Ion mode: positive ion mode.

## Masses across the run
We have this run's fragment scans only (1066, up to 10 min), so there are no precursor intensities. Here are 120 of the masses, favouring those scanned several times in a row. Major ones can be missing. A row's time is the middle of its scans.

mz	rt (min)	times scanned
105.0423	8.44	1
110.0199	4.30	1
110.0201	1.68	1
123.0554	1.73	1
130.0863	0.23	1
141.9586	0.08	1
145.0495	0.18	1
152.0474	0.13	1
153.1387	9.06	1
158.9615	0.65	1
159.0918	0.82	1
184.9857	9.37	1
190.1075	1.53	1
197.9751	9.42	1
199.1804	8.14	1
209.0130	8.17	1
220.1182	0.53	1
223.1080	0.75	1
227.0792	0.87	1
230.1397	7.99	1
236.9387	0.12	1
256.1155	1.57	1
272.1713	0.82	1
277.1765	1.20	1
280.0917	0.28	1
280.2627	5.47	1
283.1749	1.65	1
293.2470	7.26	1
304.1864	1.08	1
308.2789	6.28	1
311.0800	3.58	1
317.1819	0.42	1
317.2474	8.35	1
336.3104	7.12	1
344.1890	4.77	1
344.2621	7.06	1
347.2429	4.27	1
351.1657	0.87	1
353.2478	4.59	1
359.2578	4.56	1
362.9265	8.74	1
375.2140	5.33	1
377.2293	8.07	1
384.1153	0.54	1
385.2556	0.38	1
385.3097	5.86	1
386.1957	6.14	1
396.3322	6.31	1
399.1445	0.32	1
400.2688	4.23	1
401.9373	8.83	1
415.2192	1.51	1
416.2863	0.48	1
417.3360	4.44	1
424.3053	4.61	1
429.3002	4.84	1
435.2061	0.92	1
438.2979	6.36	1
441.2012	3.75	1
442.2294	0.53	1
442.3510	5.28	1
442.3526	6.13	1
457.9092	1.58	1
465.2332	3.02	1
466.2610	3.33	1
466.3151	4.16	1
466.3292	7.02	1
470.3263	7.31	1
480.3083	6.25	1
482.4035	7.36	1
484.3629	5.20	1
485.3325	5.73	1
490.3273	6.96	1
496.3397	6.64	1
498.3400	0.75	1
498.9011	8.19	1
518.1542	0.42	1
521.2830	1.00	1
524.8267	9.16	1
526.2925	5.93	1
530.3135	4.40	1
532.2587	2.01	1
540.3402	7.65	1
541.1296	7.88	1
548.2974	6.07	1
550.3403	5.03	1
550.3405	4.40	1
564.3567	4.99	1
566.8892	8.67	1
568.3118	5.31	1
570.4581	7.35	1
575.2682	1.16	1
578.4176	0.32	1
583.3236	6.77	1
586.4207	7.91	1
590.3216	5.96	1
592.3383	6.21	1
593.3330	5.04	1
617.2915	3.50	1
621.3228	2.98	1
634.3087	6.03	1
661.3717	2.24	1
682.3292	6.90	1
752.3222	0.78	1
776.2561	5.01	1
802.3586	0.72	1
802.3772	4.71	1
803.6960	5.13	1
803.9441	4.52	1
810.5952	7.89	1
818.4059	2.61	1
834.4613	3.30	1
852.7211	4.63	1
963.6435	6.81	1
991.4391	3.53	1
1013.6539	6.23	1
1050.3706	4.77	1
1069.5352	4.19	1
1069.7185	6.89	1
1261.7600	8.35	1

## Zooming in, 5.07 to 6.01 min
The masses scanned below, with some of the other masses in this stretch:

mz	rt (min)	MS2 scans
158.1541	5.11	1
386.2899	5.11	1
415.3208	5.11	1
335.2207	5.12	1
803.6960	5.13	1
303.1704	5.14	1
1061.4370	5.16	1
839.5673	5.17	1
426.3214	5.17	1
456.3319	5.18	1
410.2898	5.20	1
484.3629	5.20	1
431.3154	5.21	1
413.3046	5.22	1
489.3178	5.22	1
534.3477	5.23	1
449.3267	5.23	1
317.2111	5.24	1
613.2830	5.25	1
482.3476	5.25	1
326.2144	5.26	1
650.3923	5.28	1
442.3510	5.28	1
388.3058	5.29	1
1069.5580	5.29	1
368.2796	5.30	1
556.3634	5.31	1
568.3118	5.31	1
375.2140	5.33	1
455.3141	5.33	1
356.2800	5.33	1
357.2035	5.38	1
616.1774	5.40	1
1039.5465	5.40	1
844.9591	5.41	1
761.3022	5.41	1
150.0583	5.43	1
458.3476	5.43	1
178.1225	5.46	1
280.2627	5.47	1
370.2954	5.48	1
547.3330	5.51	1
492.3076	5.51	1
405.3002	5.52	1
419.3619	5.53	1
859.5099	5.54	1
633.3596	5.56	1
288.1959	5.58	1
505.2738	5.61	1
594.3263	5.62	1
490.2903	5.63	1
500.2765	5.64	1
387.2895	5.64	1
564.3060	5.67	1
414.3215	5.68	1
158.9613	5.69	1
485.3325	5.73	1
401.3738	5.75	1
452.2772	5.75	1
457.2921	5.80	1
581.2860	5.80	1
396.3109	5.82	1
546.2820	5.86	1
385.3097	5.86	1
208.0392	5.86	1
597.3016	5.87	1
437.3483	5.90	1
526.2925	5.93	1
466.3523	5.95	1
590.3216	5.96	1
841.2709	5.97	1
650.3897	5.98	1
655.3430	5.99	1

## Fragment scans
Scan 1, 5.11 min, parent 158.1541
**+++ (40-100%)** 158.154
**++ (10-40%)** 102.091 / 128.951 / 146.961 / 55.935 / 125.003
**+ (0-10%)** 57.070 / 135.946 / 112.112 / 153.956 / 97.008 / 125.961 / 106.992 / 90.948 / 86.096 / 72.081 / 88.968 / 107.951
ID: Ion C9H20NO+, likely [M+H]+ of C9H19NO; structure open.

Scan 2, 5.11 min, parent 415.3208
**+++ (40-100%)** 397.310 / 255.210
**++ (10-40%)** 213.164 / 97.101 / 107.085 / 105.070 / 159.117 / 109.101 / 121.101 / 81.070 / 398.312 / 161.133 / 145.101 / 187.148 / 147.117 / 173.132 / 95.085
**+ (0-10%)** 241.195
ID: Tentatively CC(CCCC(C)C1C(O)CC2C3C(O)CC4CC(O)CCC4(C)C3CCC21C)C(=O)O or a related isomer (C27H46O5, [M+H-2H2O]+). Class: Steroids and steroid derivatives.
Ranked candidates for C27H46O5 [M+H-2H2O]+:
  CC(CCCC(C)C1C(O)CC2C3C(O)CC4CC(O)CCC4(C)C3CCC21C)C(=O)O: 0.40
  trihydroxycholestanoic acid, CC(CCCC(C)C1CCC2C3C(O)CC4CC(O)CCC4(C)C3CC(O)C12C)C(=O)O: 0.11
  CC(CCCC(C)C1CC(O)C2C3C(O)CC4CC(O)CCC4(C)C3CCC12C)C(=O)O: 0.05
  1beta,3alpha,7alpha-trihydroxy-5beta-cholestan-26-oic acid, CC(CCCC(C)C1CCC2C3C(O)CC4CC(O)CC(O)C4(C)C3CCC12C)C(=O)O: 0.03
  not listed: 0.41

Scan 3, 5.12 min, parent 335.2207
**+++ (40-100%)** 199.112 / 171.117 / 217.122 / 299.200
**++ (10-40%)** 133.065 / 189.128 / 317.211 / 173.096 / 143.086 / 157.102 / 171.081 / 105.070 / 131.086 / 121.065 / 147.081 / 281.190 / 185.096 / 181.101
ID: Ion formula C20H31O4+; adduct and structure open.
Ranked candidates:
  delta-12-PGJ2 (LMFA03010020), CCCCCC(O)CC=C1C(=O)C=CC1CC=CCCCC(=O)O as [M+H]+: 0.35
  delta-12-Prostaglandin D2, CCCCCC(O)CC=C1C(=O)CC(O)C1CC=CCCCC(=O)O as [M+H-H2O]+: 0.14
  not listed: 0.51

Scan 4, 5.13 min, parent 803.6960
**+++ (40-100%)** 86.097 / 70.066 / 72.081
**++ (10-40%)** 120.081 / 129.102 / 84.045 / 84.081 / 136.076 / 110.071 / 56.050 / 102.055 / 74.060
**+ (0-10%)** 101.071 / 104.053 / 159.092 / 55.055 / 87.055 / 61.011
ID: Fragments with one fitting formula: 129.102 C6H13N2O+, 120.081 C8H10N+, 86.097 C5H12N+, 72.081 C4H10N+, 70.066 C4H8N+. Commonly read as 120.081 (phenylalanine immonium), 86.097 (leucine or isoleucine immonium), 70.066 (proline immonium), though other structures fit.

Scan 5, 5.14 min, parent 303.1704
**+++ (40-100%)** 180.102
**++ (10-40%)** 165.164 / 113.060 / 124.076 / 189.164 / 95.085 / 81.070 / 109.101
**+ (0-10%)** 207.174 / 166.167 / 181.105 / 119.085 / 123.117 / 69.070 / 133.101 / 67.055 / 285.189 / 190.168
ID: Formula candidates: C17H23N2O3+, score 0.65. Top candidate: [M+H]+ of C17H22N2O3. Fragments with one fitting formula: 165.164 C12H21+, 124.076 C7H10NO+, 113.060 C6H9O2+, 95.085 C7H11+, 81.070 C6H9+.

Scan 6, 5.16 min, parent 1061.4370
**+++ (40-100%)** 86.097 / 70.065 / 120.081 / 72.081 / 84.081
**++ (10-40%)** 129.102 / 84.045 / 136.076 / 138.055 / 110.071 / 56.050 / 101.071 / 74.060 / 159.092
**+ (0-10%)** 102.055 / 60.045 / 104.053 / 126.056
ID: Fragments with one fitting formula: 120.081 C8H10N+, 86.097 C5H12N+, 84.081 C5H10N+, 72.081 C4H10N+, 70.065 C4H8N+. Commonly read as 120.081 (phenylalanine immonium), 86.097 (leucine or isoleucine immonium), 84.081 (lysine or pipecolate immonium), though other structures fit.

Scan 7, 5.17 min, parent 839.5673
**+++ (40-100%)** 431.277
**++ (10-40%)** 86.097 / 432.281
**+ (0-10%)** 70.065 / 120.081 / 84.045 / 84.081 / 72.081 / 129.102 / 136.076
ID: Fragments with one fitting formula: 120.081 C8H10N+, 86.097 C5H12N+, 84.081 C5H10N+, 84.045 C4H6NO+, 70.065 C4H8N+.

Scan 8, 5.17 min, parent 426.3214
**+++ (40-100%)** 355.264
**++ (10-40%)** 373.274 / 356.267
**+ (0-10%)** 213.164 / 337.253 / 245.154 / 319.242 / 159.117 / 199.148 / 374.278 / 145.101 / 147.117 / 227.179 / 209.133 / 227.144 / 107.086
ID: cholic acid, C24H40O5, [M+NH4]+, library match (level 2). SMILES CC(CCC(=O)O)C1CCC2C3C(O)CC4CC(O)CCC4(C)C3CC(O)C12C

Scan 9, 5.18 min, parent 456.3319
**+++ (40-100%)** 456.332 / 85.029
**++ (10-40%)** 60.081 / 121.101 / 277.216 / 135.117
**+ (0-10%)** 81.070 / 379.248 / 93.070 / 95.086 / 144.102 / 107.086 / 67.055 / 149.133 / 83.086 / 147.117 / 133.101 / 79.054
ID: [M+H]+ of CAR 18:2;O2, C25H45NO6 (rule-based lipid annotation). The places of the oxygens and of any double bond are not determined.

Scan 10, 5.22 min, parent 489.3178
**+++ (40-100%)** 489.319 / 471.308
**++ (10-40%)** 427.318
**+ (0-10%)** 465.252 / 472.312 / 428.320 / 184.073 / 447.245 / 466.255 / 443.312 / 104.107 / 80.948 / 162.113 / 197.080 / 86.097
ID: Ion C27H46NaO6+, likely [M+Na]+ of C27H46O6; structure open.
Ranked candidates for C27H46O6 [M+Na]+:
  CC(CCC(O)C(C)C(=O)O)C1CCC2C3C(O)CC4CC(O)CCC4(C)C3CC(O)C12C: 0.07
  CC(CCCC(C)(O)C(=O)O)C1CCC2C3C(O)CC4CC(O)CCC4(C)C3CC(O)C12C: 0.05
  not listed: 0.88

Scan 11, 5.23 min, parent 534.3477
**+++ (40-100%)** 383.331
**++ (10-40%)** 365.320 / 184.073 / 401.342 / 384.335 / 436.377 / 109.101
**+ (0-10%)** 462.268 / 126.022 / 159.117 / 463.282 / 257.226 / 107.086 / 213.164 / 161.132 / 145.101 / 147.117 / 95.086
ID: Best ion formula, uncertain: C27H52NO7S+. This scan alone may not settle the call.

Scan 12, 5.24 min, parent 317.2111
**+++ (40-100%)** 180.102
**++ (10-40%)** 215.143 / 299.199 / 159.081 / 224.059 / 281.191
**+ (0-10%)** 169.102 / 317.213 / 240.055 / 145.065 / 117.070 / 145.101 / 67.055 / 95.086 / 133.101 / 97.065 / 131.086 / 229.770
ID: Ion formula C20H29O3+; adduct and structure open. Some main peaks are unassigned, so the spectrum may be mixed.

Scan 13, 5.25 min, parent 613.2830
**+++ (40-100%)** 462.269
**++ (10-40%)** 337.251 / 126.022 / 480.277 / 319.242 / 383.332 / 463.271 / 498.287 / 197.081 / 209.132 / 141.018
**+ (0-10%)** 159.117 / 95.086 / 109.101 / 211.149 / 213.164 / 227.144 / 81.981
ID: Tentatively 3-Sulfocholyltaurine, CC(CCC(=O)NCCS(=O)(=O)O)C1CCC2C3C(O)CC4CC(OS(=O)(=O)O)CCC4(C)C3CC(O)C12C or a related isomer (C26H45NO10S2, [M+NH4]+).
Ranked candidates for C26H45NO10S2 [M+NH4]+:
  3-Sulfocholyltaurine, CC(CCC(=O)NCCS(=O)(=O)O)C1CCC2C3C(O)CC4CC(OS(=O)(=O)O)CCC4(C)C3CC(O)C12C: 0.28
  CC(CCC(=O)NCCS(=O)(=O)O)C1CCC2C3C(OS(=O)(=O)O)CC4CC(O)CCC4(C)C3CC(O)C12C: 0.14
  CC(CCC(=O)NCCS(=O)(=O)O)C1CCC2C3C(O)CC4CC(O)CCC4(C)C3CC(OS(=O)(=O)O)C12C (in silico): 0.03
  not listed: 0.55

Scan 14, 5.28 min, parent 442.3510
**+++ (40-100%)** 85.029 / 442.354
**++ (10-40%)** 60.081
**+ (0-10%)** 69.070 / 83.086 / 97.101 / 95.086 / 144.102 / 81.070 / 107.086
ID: Lipid: CAR 18:1;O (C25H47NO5, [M+H]+).

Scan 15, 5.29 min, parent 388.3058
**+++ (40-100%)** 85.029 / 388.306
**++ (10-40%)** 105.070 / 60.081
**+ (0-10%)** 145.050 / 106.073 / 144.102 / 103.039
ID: acylcarnitine; CAR 14:0;O; C21H41NO5; [M+H]+.

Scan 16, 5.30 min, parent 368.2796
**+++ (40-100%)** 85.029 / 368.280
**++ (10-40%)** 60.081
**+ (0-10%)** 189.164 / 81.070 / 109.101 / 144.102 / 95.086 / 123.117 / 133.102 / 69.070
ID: Lipid: CAR 14:2 (C21H37NO4, [M+H]+).

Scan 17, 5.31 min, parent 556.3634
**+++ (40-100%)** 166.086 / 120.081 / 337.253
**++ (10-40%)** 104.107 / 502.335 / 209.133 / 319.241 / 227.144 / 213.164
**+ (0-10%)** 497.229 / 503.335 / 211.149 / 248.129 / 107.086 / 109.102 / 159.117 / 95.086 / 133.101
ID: Tentative: Phe-CA (C33H49NO6, [M+H]+), CC(CCC(=O)NC(Cc1ccccc1)C(=O)O)C1CCC2C3C(O)CC4CC(O)CCC4(C)C3CC(O)C12C, or a close isomer. Alternative with the same formula: Phe-gMCA (CC(CCC(=O)NC(Cc1ccccc1)C(=O)O)C1CCC2C3C(O)C(O)C4CC(O)CCC4(C)C3CCC12C).

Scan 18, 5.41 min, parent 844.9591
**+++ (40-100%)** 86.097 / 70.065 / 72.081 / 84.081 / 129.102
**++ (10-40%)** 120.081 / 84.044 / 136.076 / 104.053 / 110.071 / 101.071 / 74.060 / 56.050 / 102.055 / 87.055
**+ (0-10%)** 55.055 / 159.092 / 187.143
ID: Fragments with one fitting formula: 129.102 C6H13N2O+, 86.097 C5H12N+, 84.081 C5H10N+, 72.081 C4H10N+, 70.065 C4H8N+. Commonly read as 86.097 (leucine or isoleucine immonium), 84.081 (lysine or pipecolate immonium), 70.065 (proline immonium), though other structures fit.

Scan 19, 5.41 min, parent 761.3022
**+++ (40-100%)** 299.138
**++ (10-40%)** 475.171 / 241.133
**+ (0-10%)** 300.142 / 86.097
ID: Best ion formula, uncertain: C39H45N4O12+.

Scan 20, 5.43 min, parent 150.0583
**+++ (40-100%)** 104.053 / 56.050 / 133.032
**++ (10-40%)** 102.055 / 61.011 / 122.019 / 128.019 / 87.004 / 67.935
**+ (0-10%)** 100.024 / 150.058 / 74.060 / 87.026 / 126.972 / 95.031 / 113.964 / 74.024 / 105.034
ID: Level 3: C5H11NO2S | [M+H]+ | Methionine or isomer | CSCCC(N)C(=O)O

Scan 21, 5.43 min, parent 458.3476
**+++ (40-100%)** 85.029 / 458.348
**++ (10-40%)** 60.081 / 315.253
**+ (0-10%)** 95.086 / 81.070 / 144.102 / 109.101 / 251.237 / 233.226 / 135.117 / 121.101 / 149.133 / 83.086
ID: Level 3: CAR 18:1;O2 | C25H47NO6 | [M+H]+. Only the carbons, unsaturation and extra oxygens of the chain are known.

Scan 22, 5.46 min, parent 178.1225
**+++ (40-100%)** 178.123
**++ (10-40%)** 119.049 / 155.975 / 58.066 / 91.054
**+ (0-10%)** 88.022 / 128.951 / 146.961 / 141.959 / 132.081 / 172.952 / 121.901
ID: Ion formula C11H16NO+; adduct and structure open.
Ranked candidates for C11H16NO [M]+:
  trimethyl(phenacyl)azanium, C[N+](C)(C)CC(=O)c1ccccc1: 0.23
  (3-formylphenyl)methyl-trimethylazanium, C[N+](C)(C)Cc1cccc(C=O)c1: 0.18
  (2-formylphenyl)methyl-trimethylazanium, C[N+](C)(C)Cc1ccccc1C=O: 0.17
  (4-formylphenyl)methyl-trimethylazanium, C[N+](C)(C)Cc1ccc(C=O)cc1: 0.04
  not listed: 0.38

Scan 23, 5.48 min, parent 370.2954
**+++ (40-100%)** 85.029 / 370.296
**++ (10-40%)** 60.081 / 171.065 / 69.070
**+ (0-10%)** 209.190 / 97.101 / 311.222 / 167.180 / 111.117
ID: Fragments are those of a acylcarnitine. Mass fits CAR 14:1, C21H39NO4, as [M+H]+. The chain is known only by its carbons and double bonds.

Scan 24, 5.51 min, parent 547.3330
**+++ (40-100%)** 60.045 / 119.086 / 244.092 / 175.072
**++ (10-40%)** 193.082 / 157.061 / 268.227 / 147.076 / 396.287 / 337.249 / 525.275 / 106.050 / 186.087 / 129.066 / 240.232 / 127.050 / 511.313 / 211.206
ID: Mass differences fit 2 H2O to 511.313. Fragments with one fitting formula: 157.061 C6H9N2O3+, 147.076 C5H11N2O3+, 119.086 C9H11+, 106.050 C3H8NO3+, 60.045 C2H6NO+.

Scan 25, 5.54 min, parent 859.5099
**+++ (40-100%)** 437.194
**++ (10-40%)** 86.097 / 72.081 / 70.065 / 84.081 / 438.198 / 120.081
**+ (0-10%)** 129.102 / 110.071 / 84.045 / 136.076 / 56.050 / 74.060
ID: Fragments with one fitting formula: 120.081 C8H10N+, 86.097 C5H12N+, 84.081 C5H10N+, 72.081 C4H10N+, 70.065 C4H8N+. Commonly read as 86.097 (leucine or isoleucine immonium), 70.065 (proline immonium), though other structures fit.

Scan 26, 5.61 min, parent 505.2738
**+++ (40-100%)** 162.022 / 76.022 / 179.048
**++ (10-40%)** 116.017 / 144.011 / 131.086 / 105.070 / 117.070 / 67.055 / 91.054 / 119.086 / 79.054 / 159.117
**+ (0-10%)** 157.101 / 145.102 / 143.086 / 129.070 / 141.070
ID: Best ion formula, uncertain: C27H41N2O5S+.

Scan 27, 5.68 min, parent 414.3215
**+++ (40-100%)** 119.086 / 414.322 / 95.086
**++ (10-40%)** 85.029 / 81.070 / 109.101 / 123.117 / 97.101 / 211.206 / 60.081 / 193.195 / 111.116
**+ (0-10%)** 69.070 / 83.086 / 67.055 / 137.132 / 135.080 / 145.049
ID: Ion formula C23H44NO5+; adduct and structure open.

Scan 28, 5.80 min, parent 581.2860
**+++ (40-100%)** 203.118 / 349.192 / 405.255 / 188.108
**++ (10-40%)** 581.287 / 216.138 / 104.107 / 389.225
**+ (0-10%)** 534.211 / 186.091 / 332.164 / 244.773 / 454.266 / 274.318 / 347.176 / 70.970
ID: Formula candidates: C32H41N2O8+, score 0.29. Mass differences fit C6H8O6 to 405.255. Fragments with one fitting formula: 104.107 C5H14NO+. Commonly read as 104.107 (choline), though other structures fit.

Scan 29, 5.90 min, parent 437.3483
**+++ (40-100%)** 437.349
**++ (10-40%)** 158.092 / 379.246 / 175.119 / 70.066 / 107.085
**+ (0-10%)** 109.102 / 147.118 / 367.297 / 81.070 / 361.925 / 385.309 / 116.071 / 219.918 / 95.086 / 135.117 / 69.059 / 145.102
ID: Best ion formula, uncertain: C24H45N4O3+.

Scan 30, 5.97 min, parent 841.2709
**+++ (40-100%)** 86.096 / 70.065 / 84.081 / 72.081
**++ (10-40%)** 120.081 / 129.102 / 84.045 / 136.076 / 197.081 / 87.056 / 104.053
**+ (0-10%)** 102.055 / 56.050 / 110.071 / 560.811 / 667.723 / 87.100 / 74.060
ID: Fragments with one fitting formula: 120.081 C8H10N+, 86.096 C5H12N+, 84.081 C5H10N+, 72.081 C4H10N+, 70.065 C4H8N+. Commonly read as 120.081 (phenylalanine immonium), 86.096 (leucine or isoleucine immonium), 84.081 (lysine or pipecolate immonium), though other structures fit.

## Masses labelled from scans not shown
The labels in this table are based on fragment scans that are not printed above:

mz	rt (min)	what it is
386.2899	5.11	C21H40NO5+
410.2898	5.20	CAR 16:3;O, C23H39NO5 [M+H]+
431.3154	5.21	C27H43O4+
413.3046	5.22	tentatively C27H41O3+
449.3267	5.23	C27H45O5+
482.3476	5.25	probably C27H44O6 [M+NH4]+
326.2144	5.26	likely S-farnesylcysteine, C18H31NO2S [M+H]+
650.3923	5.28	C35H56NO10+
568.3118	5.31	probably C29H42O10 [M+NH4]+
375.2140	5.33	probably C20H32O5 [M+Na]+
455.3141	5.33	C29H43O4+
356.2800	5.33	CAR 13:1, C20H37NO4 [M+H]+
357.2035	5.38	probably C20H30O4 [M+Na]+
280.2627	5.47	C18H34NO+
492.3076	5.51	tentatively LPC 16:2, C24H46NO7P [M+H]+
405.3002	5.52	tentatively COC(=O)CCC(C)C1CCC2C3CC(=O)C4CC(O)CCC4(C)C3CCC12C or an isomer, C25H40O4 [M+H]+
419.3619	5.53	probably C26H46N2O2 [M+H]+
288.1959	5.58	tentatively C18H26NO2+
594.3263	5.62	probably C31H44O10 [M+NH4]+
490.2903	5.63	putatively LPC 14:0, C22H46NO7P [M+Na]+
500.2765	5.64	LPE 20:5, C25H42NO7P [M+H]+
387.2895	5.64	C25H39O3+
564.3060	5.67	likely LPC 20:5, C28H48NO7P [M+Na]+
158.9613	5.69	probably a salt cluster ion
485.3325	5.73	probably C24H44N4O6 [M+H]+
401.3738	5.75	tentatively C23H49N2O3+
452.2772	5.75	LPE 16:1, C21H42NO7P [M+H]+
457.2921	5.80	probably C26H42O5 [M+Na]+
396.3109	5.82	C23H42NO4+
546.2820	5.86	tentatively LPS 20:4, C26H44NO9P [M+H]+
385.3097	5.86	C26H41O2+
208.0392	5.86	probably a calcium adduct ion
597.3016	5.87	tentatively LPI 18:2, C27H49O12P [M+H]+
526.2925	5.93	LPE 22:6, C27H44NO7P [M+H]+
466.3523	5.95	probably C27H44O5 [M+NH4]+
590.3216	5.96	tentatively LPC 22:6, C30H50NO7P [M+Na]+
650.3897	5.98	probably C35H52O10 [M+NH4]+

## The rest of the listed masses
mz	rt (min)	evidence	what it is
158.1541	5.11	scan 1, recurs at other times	probably C9H19NO [M+H]+ (perhaps background, or a peak's tail)
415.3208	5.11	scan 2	tentatively CC(CCCC(C)C1C(O)CC2C3C(O)CC4CC(O)CCC4(C)C3CCC21C)C(=O)O or an isomer, C27H46O5 [M+H-2H2O]+
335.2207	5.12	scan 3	C20H31O4+
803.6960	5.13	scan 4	unlabelled
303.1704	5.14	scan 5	unlabelled
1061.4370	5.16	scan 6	unlabelled
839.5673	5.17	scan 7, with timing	probably [2M+Na]+ of the molecule that gives 426.3214 (putatively cholic acid)
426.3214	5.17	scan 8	putatively cholic acid, C24H40O5 [M+NH4]+
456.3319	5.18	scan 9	CAR 18:2;O2, C25H45NO6 [M+H]+
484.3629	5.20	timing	probably [M+NH4]+ of the molecule that gives 489.3178 (C27H46O6)
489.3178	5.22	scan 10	probably C27H46O6 [M+Na]+
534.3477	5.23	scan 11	tentatively C27H52NO7S+
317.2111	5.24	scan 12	probably C20H29O3+ (the spectrum may be mixed)
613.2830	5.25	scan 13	tentatively 3-Sulfocholyltaurine or an isomer, C26H45NO10S2 [M+NH4]+
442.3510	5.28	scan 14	CAR 18:1;O, C25H47NO5 [M+H]+
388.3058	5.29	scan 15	CAR 14:0;O, C21H41NO5 [M+H]+
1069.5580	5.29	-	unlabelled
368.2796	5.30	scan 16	CAR 14:2, C21H37NO4 [M+H]+
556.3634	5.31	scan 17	tentatively Phe-CA or an isomer, C33H49NO6 [M+H]+
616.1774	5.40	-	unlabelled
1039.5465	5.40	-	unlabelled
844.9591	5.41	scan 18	unlabelled
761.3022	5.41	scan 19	tentatively C39H45N4O12+
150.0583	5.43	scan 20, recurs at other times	tentatively Methionine or an isomer, C5H11NO2S [M+H]+ (perhaps background, or a peak's tail)
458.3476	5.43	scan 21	CAR 18:1;O2, C25H47NO6 [M+H]+
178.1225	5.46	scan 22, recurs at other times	C11H16NO+ (perhaps background, or a peak's tail)
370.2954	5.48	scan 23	CAR 14:1, C21H39NO4 [M+H]+
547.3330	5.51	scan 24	unlabelled
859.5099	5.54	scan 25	unlabelled
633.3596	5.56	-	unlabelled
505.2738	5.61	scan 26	tentatively C27H41N2O5S+
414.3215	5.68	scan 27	C23H44NO5+
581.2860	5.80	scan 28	unlabelled
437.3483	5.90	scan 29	tentatively C24H45N4O3+
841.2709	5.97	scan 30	unlabelled
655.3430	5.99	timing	probably [M+Na]+ of the molecule that gives 650.3897 (C35H52O10)

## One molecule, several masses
- At 5.17 min, 2 masses probably come from one molecule, putatively cholic acid (C24H40O5): 426.3214 [M+NH4]+ and 839.5673 [2M+Na]+.
- At 5.22 min, 2 masses probably come from one molecule, C27H46O6: 489.3178 [M+Na]+ and 484.3629 [M+NH4]+.
- At 5.98 min, 2 masses probably come from one molecule, C35H52O10: 650.3897 [M+NH4]+ and 655.3430 [M+Na]+.